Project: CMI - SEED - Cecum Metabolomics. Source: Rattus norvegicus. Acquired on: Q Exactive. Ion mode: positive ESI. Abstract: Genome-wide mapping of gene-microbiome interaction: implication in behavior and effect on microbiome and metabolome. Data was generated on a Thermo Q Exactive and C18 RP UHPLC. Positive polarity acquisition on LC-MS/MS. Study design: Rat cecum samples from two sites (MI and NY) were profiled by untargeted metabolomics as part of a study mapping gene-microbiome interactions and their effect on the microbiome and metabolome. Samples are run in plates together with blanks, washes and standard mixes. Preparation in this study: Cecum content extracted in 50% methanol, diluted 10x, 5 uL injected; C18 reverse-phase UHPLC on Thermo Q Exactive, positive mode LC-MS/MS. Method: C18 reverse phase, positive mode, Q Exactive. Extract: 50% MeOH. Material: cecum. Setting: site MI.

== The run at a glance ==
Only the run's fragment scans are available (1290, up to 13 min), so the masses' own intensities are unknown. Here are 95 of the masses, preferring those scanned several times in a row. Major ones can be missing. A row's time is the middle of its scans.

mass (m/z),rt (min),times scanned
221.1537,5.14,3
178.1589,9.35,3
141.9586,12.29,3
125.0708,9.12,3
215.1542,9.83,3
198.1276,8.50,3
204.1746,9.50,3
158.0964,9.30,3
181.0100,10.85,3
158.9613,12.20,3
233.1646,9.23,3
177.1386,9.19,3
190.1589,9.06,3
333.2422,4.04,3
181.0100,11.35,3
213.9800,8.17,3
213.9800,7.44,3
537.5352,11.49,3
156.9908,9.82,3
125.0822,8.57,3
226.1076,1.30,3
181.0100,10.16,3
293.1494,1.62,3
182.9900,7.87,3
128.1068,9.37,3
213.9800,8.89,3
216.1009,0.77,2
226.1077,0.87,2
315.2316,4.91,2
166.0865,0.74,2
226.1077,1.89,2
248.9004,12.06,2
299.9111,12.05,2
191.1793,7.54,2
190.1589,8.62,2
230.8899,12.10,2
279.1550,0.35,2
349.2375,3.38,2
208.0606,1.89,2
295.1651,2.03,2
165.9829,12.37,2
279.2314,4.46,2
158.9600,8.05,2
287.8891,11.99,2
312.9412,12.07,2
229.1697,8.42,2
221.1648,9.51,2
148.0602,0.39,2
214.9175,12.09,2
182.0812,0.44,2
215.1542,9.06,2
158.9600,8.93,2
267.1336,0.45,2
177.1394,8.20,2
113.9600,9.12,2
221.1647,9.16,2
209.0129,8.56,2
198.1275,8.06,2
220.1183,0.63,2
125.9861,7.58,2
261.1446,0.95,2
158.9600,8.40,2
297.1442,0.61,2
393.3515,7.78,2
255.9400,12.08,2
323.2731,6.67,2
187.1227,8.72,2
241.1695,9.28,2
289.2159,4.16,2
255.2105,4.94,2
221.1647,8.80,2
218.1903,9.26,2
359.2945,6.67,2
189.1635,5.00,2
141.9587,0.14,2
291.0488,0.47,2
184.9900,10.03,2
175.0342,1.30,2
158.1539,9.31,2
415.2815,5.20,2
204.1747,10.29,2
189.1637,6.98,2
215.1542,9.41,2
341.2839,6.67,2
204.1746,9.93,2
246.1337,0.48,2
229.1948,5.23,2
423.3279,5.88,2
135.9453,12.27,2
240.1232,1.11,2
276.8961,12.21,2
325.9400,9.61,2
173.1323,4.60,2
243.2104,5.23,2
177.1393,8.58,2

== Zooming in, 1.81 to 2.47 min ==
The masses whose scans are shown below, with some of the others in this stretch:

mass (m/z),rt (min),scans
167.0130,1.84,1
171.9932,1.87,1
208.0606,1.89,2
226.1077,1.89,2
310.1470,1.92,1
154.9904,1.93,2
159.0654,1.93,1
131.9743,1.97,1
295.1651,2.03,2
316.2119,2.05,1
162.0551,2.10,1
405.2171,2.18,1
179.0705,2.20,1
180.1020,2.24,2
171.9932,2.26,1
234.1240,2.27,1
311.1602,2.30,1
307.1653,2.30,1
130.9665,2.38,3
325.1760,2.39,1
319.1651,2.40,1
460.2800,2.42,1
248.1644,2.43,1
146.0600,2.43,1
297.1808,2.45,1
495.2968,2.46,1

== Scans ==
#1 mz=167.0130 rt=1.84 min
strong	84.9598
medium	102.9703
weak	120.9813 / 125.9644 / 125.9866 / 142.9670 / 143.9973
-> Likely inorganic or metal-containing ion.

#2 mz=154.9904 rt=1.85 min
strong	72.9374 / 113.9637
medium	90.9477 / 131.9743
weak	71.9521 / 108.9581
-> Likely inorganic or metal-containing ion.

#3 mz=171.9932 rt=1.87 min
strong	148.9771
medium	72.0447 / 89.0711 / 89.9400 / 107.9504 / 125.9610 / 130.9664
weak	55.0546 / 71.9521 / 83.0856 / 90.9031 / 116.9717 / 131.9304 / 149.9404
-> Likely inorganic or metal-containing ion.

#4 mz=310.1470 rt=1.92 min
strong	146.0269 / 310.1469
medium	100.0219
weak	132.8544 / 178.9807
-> Ion formula probably C16H24NO3S+.
Annotated peaks: 100.0219 C4H6NS+; 146.0269 C5H8NO2S+ (C11H16O lost); 310.1469 precursor
Candidates for C16H23NO3S [M+H]+, with the chance of each: CCC(C)(C)c1ccc(OCC2NC(C(=O)O)CS2)cc1: 0.22; Cc1ccc(C(C)(C)C)c(OCC2NC(C(=O)O)CS2)c1: 0.05; none of these: 0.73

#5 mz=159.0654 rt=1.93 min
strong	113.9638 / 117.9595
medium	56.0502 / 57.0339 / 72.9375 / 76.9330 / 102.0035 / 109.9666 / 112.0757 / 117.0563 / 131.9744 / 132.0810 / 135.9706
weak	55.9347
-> Low-mass fragments fit 57.0339 C3H5O+.

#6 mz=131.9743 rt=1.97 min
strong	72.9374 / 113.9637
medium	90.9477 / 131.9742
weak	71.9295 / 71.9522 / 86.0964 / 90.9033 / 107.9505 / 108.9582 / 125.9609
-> Likely inorganic or metal-containing ion.

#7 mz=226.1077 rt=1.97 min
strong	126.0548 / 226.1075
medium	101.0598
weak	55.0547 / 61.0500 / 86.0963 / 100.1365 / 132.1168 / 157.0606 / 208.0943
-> Ion formula probably C11H16NO4+.
Annotated peaks: 55.0547 C4H7+ (C7H9NO4 lost); 86.0963 C5H12N+ (C6H4O4 lost); 101.0598 C5H9O2+ (C6H7NO2 lost); 126.0548 C6H8NO2+ (C5H8O2 lost); 226.1075 precursor
Candidates for C11H15NO4 [M+H]+, with the chance of each: 5-(3-hydroxy-2-methyl-4-oxo-1-pyridinyl)pentanoic acid, Cc1c(O)c(=O)ccn1CCCCC(=O)O: 0.35; none of these: 0.65

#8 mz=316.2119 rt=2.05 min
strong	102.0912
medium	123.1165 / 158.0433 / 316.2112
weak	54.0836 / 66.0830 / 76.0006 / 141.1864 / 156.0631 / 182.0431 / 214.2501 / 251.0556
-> C16H30NO5+; most likely C16H29NO5 as [M+H]+. No structure assigned. This scan alone may not settle the call.
Annotated peaks: 102.0912 C5H12NO+; 123.1165 C9H15+ (C7H15NO5 lost); 316.2112 precursor

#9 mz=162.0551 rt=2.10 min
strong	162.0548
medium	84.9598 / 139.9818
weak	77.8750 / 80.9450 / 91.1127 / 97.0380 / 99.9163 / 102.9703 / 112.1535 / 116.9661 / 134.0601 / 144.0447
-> Likely magnesium adduct ion: MgC3H12N3OS+.

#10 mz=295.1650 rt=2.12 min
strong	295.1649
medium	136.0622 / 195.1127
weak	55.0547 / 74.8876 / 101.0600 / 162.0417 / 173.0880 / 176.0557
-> The ion is C15H23N2O4+. This scan alone may not settle the call.
Annotated peaks: 55.0547 C4H7+; 101.0600 C5H9O2+ (C10H14N2O2 lost); 136.0622 C7H8N2O+•; 162.0417 C8H6N2O2+•; 195.1127 C10H15N2O2+ (C5H8O2 lost); 295.1649 precursor

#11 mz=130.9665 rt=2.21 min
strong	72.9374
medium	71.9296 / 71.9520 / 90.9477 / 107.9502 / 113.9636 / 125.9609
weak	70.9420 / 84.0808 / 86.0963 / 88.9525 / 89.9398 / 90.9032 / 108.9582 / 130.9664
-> Likely inorganic or metal-containing ion.

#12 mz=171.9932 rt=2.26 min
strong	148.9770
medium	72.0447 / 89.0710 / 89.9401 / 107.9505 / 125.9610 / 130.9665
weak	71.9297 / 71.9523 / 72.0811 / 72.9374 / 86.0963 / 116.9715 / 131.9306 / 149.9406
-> Likely inorganic or metal-containing ion.

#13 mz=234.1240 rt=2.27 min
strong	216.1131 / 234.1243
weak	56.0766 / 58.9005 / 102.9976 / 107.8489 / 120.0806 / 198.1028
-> Ion formula probably C12H16N3O2+.
Annotated peaks: 120.0806 C8H10N+ (C4H6N2O2 lost); 198.1028 C12H12N3+ (2 H2O lost); 216.1131 C12H14N3O+ (H2O lost); 234.1243 precursor

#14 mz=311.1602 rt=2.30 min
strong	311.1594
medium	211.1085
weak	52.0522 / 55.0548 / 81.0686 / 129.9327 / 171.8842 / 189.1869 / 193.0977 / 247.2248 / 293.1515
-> C15H23N2O5+; most likely C15H22N2O5 as [M+H]+. No structure assigned.
Annotated peaks: 55.0548 C4H7+; 193.0977 C10H13N2O2+ (C5H10O3 lost); 211.1085 C10H15N2O3+ (C5H8O2 lost); 311.1594 precursor

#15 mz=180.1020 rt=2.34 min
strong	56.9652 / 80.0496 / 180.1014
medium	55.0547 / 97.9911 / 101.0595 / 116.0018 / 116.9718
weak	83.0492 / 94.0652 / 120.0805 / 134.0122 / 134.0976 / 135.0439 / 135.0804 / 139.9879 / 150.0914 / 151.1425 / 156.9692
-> The ion is C10H14NO2+. This scan alone may not settle the call.

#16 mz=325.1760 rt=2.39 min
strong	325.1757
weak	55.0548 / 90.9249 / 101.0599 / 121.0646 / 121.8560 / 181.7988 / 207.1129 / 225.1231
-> Ion formula probably C16H25N2O5+. This scan alone may not settle the call.
Annotated peaks: 55.0548 C4H7+; 101.0599 C5H9O2+; 121.0646 C8H9O+; 207.1129 C11H15N2O2+ (C5H10O3 lost); 225.1231 C11H17N2O3+ (C5H8O2 lost); 325.1757 precursor

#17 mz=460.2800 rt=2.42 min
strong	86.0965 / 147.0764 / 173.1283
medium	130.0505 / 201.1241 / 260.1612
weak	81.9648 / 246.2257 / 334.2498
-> Ranked ion formulas (unconfirmed): C25H38N3O5+, score 0.63. The first would be C25H37N3O5 as [M+H]+. If C25H38N3O5+: assigned product ions: 334.2498 C19H32N3O2+, 260.1612 C11H22N3O4+, 201.1241 C9H17N2O3+, 173.1283 C8H17N2O2+, 147.0764 C5H11N2O3+, 130.0505 C5H8NO3+, 86.0965 C5H12N+.

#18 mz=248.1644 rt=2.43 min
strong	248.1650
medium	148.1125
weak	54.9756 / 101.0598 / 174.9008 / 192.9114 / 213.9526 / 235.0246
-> C15H22NO2+; most likely C15H21NO2 as [M+H]+. No structure assigned. This scan alone may not settle the call.
Annotated peaks: 101.0598 C5H9O2+ (C10H13N lost); 148.1125 C10H14N+ (C5H8O2 lost); 248.1650 precursor

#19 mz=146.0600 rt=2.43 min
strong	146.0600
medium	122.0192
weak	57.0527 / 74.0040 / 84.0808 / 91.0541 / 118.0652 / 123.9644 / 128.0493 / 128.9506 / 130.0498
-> The ion is C9H8NO+.

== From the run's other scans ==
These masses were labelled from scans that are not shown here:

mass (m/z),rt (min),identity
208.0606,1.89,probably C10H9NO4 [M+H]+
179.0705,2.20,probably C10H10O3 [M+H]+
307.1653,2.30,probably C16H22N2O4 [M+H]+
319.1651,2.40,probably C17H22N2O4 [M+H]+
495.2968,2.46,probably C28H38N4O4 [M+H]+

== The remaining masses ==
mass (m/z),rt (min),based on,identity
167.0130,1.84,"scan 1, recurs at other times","probably an inorganic or metal-containing ion (perhaps background, or a peak's tail)"
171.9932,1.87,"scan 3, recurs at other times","probably an inorganic or metal-containing ion (perhaps background, or a peak's tail)"
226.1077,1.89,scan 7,tentatively C11H16NO4+
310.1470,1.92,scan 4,tentatively C16H24NO3S+
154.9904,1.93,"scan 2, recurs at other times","probably an inorganic or metal-containing ion (perhaps background, or a peak's tail)"
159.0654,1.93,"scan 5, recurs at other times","no label (perhaps background, or a peak's tail)"
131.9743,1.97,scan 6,probably an inorganic or metal-containing ion
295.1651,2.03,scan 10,probably C15H23N2O4+
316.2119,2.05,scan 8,probably C16H29NO5 [M+H]+
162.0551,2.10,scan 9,probably a magnesium adduct ion
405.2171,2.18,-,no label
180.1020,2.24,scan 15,probably C10H14NO2+
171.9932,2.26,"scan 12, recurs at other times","probably an inorganic or metal-containing ion (perhaps background, or a peak's tail)"
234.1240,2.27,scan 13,tentatively C12H16N3O2+
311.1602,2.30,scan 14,probably C15H22N2O5 [M+H]+
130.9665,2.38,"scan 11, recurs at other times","probably an inorganic or metal-containing ion (perhaps background, or a peak's tail)"
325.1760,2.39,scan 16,tentatively C16H25N2O5+
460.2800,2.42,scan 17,no label
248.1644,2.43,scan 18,probably C15H21NO2 [M+H]+
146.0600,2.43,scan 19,probably C9H8NO+
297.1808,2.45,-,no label